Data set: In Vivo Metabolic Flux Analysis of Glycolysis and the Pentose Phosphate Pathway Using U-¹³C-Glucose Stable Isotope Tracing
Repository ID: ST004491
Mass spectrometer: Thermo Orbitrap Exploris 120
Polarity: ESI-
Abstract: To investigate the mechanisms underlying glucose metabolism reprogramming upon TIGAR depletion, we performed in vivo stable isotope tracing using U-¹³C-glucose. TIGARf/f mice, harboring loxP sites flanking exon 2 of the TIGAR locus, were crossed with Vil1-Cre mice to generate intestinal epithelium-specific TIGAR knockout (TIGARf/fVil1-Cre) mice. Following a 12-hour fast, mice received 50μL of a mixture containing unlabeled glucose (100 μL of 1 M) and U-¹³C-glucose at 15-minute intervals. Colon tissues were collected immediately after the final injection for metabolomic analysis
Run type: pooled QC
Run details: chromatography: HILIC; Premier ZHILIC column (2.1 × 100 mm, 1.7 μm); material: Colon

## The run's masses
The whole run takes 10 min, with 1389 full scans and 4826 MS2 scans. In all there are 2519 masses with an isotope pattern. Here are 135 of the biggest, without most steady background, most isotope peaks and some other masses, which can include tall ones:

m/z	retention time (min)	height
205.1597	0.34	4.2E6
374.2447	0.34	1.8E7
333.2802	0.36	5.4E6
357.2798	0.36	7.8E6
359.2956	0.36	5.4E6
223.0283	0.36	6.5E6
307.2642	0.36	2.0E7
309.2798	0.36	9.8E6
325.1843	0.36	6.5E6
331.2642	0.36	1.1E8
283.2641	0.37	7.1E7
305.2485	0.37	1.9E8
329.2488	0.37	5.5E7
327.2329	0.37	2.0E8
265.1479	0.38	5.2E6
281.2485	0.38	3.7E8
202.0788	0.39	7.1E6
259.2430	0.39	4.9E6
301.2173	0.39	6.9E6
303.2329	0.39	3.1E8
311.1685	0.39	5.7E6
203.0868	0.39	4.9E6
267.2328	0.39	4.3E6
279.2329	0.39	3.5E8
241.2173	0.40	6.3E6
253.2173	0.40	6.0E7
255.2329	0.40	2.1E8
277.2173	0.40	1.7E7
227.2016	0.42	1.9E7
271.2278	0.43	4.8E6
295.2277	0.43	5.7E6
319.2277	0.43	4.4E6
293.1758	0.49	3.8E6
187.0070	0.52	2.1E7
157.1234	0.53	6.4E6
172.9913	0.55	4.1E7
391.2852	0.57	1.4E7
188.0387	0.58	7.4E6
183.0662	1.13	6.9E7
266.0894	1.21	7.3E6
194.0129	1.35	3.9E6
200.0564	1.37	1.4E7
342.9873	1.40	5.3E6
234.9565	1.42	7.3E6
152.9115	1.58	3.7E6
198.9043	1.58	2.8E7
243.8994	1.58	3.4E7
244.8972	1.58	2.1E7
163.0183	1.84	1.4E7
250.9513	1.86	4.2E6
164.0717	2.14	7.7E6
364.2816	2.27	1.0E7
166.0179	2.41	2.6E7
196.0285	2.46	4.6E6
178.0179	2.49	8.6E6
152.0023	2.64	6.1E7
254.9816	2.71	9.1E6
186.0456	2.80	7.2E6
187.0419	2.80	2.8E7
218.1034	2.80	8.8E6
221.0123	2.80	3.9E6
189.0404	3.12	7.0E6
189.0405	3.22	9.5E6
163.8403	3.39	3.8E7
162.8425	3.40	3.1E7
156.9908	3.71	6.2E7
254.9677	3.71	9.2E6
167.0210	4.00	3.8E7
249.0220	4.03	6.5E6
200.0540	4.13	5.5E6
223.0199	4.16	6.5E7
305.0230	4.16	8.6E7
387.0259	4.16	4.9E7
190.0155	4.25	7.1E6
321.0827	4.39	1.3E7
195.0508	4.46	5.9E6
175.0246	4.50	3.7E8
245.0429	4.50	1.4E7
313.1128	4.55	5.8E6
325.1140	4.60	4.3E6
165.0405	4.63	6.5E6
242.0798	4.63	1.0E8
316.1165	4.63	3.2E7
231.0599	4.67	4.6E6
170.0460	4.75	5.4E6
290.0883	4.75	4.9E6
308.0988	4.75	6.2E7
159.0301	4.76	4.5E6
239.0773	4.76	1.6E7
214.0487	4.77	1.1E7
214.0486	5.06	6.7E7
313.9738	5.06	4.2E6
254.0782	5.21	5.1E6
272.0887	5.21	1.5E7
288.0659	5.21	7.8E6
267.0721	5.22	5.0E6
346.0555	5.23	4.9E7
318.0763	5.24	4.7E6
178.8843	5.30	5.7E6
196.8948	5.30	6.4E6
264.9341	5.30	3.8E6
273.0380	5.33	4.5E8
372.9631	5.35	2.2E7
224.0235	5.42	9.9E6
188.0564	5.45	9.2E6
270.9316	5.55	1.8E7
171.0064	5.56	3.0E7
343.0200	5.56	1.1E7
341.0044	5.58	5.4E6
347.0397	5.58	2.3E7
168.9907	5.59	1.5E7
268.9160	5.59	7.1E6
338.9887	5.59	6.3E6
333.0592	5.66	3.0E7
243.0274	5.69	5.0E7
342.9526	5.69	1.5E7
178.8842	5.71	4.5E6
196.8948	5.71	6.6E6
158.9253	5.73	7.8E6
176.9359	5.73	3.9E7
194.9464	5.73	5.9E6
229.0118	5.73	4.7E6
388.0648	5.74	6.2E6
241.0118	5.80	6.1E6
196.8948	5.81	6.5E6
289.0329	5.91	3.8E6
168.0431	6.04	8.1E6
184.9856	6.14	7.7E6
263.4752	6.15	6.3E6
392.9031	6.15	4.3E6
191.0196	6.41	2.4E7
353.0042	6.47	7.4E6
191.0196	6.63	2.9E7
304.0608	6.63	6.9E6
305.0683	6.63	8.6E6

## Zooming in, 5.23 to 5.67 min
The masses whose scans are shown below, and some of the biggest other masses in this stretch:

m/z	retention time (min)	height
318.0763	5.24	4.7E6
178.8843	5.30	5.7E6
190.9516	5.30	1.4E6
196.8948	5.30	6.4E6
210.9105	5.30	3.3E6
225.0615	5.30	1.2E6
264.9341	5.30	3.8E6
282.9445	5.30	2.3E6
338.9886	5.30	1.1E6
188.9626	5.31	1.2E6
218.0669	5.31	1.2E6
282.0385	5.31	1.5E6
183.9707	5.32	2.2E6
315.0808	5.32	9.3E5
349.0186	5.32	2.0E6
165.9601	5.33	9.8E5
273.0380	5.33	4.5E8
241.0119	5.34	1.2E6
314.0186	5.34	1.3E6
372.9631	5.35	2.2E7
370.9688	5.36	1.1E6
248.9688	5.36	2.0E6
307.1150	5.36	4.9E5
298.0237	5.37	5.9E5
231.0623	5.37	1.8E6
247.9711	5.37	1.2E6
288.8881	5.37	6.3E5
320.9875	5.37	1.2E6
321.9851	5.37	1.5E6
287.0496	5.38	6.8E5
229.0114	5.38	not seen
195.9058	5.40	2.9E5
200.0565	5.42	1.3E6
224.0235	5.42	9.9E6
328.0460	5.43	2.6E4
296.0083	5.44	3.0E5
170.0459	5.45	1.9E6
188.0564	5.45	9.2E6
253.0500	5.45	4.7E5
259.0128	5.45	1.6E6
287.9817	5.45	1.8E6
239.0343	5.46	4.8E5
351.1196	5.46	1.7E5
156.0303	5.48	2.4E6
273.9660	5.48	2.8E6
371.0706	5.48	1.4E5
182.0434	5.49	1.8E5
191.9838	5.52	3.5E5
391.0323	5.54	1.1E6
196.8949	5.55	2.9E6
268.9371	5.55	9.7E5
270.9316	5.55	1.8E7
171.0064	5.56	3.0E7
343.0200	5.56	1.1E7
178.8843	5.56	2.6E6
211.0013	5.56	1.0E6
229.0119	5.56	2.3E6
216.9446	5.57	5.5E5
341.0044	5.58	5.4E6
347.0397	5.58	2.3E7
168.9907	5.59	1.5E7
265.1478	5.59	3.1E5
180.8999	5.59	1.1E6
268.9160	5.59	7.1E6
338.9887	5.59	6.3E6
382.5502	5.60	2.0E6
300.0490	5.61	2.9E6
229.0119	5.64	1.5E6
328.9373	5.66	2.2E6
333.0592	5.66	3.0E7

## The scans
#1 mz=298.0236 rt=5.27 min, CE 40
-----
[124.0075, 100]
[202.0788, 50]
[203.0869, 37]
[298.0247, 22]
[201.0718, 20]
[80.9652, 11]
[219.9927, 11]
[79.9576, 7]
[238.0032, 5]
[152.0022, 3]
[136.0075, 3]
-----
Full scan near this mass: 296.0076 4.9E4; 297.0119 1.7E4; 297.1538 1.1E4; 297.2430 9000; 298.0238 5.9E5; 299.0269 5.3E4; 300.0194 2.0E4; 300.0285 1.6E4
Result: Reads as calcium adduct ion (CaC10H12NO7-).

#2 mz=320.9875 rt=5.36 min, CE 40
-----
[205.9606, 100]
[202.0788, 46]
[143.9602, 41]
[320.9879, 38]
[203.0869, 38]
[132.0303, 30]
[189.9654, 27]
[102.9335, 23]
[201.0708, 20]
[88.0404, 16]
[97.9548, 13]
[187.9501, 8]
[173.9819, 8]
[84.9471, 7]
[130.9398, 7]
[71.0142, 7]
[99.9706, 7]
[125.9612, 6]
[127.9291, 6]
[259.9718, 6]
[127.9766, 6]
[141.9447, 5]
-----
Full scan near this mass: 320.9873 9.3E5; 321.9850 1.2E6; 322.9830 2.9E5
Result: Low-mass fragments fit 88.0404 C3H6NO2-, 71.0142 C3H3O2-.

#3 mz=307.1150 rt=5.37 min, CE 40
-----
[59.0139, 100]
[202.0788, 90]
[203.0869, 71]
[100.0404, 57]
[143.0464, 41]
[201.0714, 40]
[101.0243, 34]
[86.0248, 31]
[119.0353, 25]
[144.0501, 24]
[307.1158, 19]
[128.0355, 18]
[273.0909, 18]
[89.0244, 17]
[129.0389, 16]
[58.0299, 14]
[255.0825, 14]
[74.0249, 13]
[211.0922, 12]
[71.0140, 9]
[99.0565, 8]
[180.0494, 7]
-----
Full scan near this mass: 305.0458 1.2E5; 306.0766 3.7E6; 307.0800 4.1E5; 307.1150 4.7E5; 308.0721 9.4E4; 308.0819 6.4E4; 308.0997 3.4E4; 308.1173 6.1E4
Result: Tentative composition C11H19N2O8-.
Assigned peaks: 58.0299 C2H4NO-; 59.0139 C2H3O2-; 71.0140 C3H3O2-; 74.0249 C2H4NO2-; 86.0248 C3H4NO2-; 89.0244 C3H5O3-; 99.0565 C4H7N2O-; 100.0404 C4H6NO2-; 101.0243 C4H5O3-; 119.0353 C4H7O4- (C7H12N2O4 lost); 128.0355 C5H6NO3- (C6H13NO5 lost); 143.0464 C5H7N2O3- (C6H12O5 lost); 307.1158 precursor

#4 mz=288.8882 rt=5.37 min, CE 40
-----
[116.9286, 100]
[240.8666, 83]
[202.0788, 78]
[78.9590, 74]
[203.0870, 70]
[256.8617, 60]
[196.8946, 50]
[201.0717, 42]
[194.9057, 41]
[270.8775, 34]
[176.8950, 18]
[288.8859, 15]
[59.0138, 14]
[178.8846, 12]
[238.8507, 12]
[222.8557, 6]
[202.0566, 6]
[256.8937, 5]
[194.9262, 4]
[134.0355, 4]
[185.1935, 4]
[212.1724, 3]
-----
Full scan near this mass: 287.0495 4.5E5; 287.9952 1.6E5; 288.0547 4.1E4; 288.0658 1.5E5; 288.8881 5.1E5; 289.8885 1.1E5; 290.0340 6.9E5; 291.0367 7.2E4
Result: Reads as inorganic or metal-containing ion.

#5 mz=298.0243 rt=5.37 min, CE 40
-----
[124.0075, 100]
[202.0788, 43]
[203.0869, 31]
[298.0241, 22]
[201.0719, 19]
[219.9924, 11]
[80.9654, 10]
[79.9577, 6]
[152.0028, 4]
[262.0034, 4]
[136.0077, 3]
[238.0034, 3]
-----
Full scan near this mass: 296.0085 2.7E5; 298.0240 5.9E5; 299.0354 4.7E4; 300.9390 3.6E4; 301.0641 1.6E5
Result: Reads as calcium adduct ion (CaC10H12NO7-).

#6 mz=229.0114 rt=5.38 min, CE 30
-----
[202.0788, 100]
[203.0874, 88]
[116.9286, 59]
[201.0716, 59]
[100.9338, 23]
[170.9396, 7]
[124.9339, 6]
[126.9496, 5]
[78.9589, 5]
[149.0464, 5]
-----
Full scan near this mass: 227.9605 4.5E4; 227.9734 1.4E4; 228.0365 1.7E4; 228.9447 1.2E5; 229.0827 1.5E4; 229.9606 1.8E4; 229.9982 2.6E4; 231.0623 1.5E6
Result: C5H10O8P-; most likely C5H11O8P as [M-H]-. No structure assigned. Some main peaks are unassigned, so the spectrum may be mixed.

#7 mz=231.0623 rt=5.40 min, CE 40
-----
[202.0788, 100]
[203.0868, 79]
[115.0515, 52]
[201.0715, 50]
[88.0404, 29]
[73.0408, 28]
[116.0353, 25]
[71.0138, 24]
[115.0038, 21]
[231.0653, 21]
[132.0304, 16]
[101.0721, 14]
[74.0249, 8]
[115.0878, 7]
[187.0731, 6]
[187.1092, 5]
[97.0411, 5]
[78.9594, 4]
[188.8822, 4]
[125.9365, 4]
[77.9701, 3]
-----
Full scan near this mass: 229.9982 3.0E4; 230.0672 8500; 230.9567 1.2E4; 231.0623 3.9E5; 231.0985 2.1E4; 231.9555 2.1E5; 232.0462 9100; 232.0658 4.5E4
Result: The ion is C8H11N2O6-.

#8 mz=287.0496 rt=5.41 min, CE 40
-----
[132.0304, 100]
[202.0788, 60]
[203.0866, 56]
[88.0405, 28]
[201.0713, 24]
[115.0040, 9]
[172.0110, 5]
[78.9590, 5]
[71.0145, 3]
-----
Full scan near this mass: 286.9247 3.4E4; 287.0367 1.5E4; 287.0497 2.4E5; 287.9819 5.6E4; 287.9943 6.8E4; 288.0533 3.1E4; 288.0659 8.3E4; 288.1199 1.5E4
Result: Low-mass fragments fit 115.0040 C4H3O4-, 88.0405 C3H6NO2-.

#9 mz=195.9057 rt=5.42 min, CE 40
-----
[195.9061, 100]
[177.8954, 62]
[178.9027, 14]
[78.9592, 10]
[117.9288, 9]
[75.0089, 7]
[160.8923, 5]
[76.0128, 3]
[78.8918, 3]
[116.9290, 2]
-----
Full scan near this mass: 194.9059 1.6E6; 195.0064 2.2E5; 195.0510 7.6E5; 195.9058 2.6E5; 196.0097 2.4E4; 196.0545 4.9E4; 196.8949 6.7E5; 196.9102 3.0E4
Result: Reads as inorganic or metal-containing ion.

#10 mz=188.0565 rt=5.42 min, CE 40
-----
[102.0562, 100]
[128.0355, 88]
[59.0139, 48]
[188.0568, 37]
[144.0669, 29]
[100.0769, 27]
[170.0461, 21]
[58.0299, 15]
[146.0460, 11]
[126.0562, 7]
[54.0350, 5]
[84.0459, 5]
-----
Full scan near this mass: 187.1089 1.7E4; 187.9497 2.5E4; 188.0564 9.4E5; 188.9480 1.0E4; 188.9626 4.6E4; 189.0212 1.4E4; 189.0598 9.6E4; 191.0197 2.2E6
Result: Neutral formula C7H11NO5 ([M-H]-); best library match N-acetyl-dl-glutamic acid, SMILES CC(=O)NC(CCC(=O)O)C(=O)O. Belongs to Organic acids and derivatives > Carboxylic acids and derivatives.
Assigned peaks: 54.0350 C3H4N- (C4H6O5 lost); 58.0299 C2H4NO- (C5H6O4 lost); 59.0139 C2H3O2- acetate or sugar cross-ring ion; 84.0459 C4H6NO- (C3H4O4 lost); 100.0769 C5H10NO- (C2O4 lost); 102.0562 C4H8NO2- (C3H2O3 lost); 126.0562 C6H8NO2- (CH2O3 lost); 128.0355 C5H6NO3- from *CC(NC(C)=O)C(=O)O; 144.0669 C6H10NO3- (CO2 lost); 146.0460 C5H8NO4- (C2H2O lost); 170.0461 C7H8NO4- (H2O lost); 188.0568 precursor

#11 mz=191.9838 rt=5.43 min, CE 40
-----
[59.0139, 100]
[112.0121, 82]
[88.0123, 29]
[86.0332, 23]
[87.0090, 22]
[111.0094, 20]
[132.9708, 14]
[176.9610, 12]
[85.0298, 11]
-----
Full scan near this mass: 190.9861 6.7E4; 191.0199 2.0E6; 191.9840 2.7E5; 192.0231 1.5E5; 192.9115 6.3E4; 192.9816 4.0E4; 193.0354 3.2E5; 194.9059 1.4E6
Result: Low-mass fragments fit 87.0090 C3H3O3-.

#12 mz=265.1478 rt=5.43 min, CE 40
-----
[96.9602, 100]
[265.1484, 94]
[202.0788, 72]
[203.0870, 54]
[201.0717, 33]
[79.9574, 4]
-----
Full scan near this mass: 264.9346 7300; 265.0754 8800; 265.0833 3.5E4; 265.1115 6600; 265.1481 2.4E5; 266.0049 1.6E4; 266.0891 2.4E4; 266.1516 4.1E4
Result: [M-H]- of C12H26O4S; probably Dodecyl sulfate, CCCCCCCCCCCCOS(=O)(=O)O or a near isomer.

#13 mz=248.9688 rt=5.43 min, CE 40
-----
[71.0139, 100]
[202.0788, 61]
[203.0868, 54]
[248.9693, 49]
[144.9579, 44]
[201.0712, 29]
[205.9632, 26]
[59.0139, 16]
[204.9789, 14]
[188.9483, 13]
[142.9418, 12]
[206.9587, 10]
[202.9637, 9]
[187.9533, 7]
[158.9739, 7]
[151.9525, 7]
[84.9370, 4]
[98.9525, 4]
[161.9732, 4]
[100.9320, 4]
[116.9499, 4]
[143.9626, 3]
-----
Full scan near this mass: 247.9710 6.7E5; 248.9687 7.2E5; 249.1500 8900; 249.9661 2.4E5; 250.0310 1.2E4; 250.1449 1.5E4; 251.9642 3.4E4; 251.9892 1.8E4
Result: Precursor loses HNCO to 205.9632, CO2 to 204.9789, C2H4O2 to 188.9483.

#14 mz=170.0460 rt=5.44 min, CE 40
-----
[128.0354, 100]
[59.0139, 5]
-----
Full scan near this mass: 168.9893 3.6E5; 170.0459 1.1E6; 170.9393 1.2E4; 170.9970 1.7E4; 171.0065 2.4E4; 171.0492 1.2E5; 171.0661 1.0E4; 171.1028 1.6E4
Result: Comes out with scan 10, and the two masses fit one molecule, C7H11NO5, as [M-H]- there and [M-H-H2O]- here. So this ion is probably C7H8NO4-.
Assigned peaks: 59.0139 C2H3O2- (C5H5NO2 lost); 128.0354 C5H6NO3- (C2H2O lost)

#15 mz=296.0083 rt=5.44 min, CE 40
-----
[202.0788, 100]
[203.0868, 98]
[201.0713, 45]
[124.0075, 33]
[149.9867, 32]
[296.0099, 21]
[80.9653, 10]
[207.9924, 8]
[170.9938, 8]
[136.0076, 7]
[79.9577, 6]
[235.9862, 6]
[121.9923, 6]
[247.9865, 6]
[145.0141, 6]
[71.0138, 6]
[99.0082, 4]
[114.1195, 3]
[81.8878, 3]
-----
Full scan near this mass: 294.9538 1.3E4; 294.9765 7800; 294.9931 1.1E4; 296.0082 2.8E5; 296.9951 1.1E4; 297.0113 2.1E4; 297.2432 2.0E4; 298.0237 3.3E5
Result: Low-mass fragments fit 145.0141 C5H5O5-, 71.0138 C3H3O2-.

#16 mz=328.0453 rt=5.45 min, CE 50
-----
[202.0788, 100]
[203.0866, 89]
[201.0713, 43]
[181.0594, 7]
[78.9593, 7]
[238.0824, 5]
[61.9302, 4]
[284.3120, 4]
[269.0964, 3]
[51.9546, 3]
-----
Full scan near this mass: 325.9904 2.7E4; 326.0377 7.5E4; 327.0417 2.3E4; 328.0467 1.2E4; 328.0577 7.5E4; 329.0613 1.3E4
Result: The ion is C10H11N5O6P-. This ion alone may not settle the call. Some main peaks are unassigned, so the spectrum may be mixed. The spectrum may be mixed.

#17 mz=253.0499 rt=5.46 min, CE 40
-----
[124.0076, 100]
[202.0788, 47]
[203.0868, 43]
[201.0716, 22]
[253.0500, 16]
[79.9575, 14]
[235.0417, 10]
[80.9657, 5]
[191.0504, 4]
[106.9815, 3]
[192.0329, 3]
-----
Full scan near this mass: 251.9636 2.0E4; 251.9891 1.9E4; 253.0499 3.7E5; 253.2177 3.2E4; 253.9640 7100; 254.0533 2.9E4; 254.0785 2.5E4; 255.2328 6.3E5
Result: Tentatively Glutaurine, NC(CCC(=O)NCCS(=O)(=O)O)C(=O)O (C7H14N2O6S, [M-H]-).

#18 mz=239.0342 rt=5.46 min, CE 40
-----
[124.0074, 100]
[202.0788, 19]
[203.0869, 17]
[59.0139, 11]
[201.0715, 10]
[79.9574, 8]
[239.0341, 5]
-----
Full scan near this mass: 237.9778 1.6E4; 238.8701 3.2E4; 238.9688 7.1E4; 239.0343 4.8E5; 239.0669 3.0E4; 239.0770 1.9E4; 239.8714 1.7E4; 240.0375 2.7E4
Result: Candidate ion formulas, none certain: C6H11N2O6S-, score 0.76. Top candidate: [M-H]- of C6H12N2O6S. If C6H11N2O6S-: fragment formulas: 124.0074 C2H6NO3S-, 59.0139 C2H3O2-.

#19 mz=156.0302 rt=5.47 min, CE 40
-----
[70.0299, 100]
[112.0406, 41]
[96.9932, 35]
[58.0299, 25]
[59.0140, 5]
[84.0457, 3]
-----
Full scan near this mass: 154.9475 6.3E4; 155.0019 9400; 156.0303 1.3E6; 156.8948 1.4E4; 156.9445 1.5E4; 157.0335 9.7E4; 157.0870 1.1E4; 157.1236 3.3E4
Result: The ion is C6H6NO4-.
Assigned peaks: 58.0299 C2H4NO- (C4H2O3 lost); 59.0140 C2H3O2- (C4H3NO2 lost); 70.0299 C3H4NO- (C3H2O3 lost); 96.9932 C4HO3- (C2H5NO lost); 112.0406 C5H6NO2- (CO2 lost)

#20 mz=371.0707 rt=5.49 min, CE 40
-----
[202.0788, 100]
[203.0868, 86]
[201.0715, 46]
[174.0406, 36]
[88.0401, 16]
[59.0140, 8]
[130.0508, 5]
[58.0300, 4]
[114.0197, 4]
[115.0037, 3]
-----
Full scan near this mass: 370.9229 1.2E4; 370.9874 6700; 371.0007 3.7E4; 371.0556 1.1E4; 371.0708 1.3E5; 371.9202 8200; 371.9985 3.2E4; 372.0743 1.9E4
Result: Candidate ion formulas, none certain: C18H15N2O5S-, score 0.84. Top candidate: [M-H]- of C18H16N2O5S. If C18H15N2O5S-: fragments: 174.0406 C6H8NO5-, 130.0508 C5H8NO3-, 88.0401 C3H6NO2-, 59.0140 C2H3O2-, 58.0300 C2H4NO-.

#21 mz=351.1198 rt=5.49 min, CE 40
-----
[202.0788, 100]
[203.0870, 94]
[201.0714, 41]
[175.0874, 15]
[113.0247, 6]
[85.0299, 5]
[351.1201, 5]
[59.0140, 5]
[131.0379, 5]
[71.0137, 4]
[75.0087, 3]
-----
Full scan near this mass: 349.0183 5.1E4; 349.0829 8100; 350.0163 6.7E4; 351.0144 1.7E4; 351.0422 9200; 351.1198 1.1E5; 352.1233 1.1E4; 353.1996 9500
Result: Precursor loses C6H8O6 to 175.0874. Low-mass fragments fit 113.0247 C5H5O3-, 85.0299 C4H5O2-.

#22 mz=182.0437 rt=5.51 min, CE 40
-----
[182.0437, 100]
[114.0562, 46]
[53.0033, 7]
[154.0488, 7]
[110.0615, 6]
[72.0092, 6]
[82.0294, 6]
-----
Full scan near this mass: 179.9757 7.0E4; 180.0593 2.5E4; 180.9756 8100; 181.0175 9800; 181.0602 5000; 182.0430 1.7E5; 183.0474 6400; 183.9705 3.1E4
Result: Precursor loses CO to 154.0488. Low-mass fragments fit 114.0562 C5H8NO2-, 110.0615 C6H8NO-, 72.0092 C2H2NO2-.

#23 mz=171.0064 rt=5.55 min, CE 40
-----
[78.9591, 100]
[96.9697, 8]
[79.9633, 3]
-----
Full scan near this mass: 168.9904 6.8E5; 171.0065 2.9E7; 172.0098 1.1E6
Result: The ion is C3H8O6P-. Possibly formed in the source.
Assigned peaks: 78.9591 O3P- (C3H8O3 lost); 96.9697 H2O4P- (C3H6O2 lost)

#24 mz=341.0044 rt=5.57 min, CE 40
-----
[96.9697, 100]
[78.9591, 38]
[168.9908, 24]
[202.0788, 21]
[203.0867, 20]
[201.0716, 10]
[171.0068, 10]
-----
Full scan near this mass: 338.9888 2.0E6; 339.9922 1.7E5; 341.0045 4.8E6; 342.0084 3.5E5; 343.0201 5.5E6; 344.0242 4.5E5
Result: C6H15O12P2-; most likely C6H16O12P2 as [M-H]-. No structure assigned.
Assigned peaks: 78.9591 O3P-; 96.9697 H2O4P-; 168.9908 C3H6O6P- (C3H9O6P lost); 171.0068 C3H8O6P- (C3H7O6P lost)
Chance of each structure for C6H16O12P2 [M-H]-: 1,6-di-o-phosphono-mannitol, O=P(O)(O)OCC(O)C(O)C(O)C(O)COP(=O)(O)O, p=0.14; O=P(O)(O)OCC(O)C(O)C(O)C(O)C(O)P(=O)(O)O (in silico), p=0.07; O=P(O)(O)OCC(O)C(O)C(O)(CO)COP(=O)(O)O (in silico), p=0.03; none of these, p=0.76

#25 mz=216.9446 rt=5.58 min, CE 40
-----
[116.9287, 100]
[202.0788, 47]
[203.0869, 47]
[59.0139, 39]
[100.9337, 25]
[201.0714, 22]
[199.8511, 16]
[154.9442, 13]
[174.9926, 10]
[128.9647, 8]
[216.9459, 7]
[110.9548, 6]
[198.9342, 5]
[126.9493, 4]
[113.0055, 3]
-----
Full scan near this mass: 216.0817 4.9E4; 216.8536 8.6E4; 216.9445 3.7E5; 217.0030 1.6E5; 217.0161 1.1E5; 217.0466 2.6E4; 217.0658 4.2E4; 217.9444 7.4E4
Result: Reads as inorganic or metal-containing ion. The spectrum may be mixed.

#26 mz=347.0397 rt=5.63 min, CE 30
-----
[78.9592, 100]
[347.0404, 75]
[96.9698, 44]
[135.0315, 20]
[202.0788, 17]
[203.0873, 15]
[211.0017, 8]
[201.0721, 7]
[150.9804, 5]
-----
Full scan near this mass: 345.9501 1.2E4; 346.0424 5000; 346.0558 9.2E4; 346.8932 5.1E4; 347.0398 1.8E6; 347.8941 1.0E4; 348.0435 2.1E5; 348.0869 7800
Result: Neutral formula C10H13N4O8P ([M-H]-); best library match Inosine-5'-monophosphate, SMILES O=c1[nH]cnc2c1ncn2C1OC(COP(=O)(O)O)C(O)C1O. Class: Nucleosides, nucleotides, and analogues / Purine nucleotides.
Assigned peaks: 78.9592 O3P- metaphosphate; 96.9698 H2O4P- dihydrogen phosphate; 135.0315 C5H3N4O- from *n1cnc2c(=O)[nH]cnc21; 150.9804 C3H4O5P- (C7H8N4O3 lost); 211.0017 C5H8O7P- from *C1OC(COP(=O)(O)O)C(O)C1O; 347.0404 precursor

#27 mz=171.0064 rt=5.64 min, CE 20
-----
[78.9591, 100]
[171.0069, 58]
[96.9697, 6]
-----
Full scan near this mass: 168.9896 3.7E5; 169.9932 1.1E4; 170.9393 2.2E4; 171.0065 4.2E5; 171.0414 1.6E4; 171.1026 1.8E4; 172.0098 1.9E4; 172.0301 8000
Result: The ion is C3H8O6P-.
Assigned peaks: 78.9591 O3P- (C3H8O3 lost); 96.9697 H2O4P- (C3H6O2 lost); 171.0069 precursor

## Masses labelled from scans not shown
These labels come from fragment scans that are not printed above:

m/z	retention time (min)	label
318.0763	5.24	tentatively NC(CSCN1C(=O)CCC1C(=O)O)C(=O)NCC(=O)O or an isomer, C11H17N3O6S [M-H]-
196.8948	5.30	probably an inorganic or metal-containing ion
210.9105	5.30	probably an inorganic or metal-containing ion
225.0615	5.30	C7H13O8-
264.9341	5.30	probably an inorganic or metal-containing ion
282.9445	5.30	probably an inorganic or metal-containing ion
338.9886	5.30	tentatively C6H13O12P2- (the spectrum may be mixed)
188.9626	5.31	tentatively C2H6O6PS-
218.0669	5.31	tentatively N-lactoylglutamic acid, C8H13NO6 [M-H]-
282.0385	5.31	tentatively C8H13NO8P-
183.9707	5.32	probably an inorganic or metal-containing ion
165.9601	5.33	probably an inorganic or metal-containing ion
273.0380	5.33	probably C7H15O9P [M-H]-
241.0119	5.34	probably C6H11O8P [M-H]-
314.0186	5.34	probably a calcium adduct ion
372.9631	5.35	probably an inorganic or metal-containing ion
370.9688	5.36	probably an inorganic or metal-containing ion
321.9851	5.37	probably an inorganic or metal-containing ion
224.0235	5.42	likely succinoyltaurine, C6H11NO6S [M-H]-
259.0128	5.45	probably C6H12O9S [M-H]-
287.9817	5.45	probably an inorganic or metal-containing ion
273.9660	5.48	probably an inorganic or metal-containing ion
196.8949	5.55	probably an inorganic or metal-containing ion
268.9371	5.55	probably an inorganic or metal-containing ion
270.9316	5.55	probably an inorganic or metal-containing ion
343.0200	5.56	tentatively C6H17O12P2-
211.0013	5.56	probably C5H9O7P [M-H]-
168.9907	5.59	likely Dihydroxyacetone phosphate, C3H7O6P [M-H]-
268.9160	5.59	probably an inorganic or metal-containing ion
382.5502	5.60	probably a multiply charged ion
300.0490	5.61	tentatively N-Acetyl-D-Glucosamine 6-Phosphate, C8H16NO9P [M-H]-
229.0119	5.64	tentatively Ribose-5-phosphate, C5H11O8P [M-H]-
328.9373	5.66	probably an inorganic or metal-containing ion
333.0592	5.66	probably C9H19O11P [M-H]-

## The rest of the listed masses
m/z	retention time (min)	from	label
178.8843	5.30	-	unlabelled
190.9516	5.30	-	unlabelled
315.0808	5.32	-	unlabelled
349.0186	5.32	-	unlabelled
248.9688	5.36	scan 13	unlabelled
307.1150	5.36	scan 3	tentatively C11H19N2O8-
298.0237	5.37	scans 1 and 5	probably a calcium adduct ion
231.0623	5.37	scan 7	probably C8H11N2O6-
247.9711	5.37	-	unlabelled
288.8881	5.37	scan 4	probably an inorganic or metal-containing ion
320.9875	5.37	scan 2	unlabelled
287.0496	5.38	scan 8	unlabelled
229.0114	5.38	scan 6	probably C5H11O8P [M-H]- (the spectrum may be mixed) (not in the survey scan, so doubtful)
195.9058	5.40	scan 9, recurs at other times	probably an inorganic or metal-containing ion (perhaps background, or a peak's tail)
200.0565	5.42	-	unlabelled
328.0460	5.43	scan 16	probably C10H11N5O6P- (the spectrum may be mixed)
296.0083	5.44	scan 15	unlabelled
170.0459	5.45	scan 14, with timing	probably [M-H-H2O]- of the molecule that gives 188.0564 (putatively N-acetyl-dl-glutamic acid)
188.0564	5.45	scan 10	putatively N-acetyl-dl-glutamic acid, C7H11NO5 [M-H]-
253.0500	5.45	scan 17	tentatively Glutaurine, C7H14N2O6S [M-H]-
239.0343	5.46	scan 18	unlabelled
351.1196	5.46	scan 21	unlabelled
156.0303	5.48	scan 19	C6H6NO4-
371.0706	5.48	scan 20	unlabelled
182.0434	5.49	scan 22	unlabelled
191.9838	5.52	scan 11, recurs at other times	unlabelled (perhaps background, or a peak's tail)
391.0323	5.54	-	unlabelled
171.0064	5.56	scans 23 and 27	C3H8O6P-
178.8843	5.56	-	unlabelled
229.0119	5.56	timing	probably [M+CH3COO]- of the molecule that gives 168.9907 (likely Dihydroxyacetone phosphate)
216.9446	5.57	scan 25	probably an inorganic or metal-containing ion
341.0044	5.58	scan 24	probably C6H16O12P2 [M-H]-
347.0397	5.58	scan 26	putatively Inosine-5'-monophosphate, C10H13N4O8P [M-H]-
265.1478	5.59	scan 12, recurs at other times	likely Dodecyl sulfate or an isomer, C12H26O4S [M-H]-, usually a lab contaminant (perhaps background, or a peak's tail)
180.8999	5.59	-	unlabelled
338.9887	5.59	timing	probably [2M-H]- of the molecule that gives 168.9907 (likely Dihydroxyacetone phosphate)

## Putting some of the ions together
- At 5.45 min, 2 masses probably come from one molecule, putatively N-acetyl-dl-glutamic acid (C7H11NO5): 188.0564 [M-H]- and 170.0459 [M-H-H2O]-.
- At 5.59 min, 3 masses probably come from one molecule, likely Dihydroxyacetone phosphate (C3H7O6P): 168.9907 [M-H]-, 229.0119 [M+CH3COO]- and 338.9887 [2M-H]-.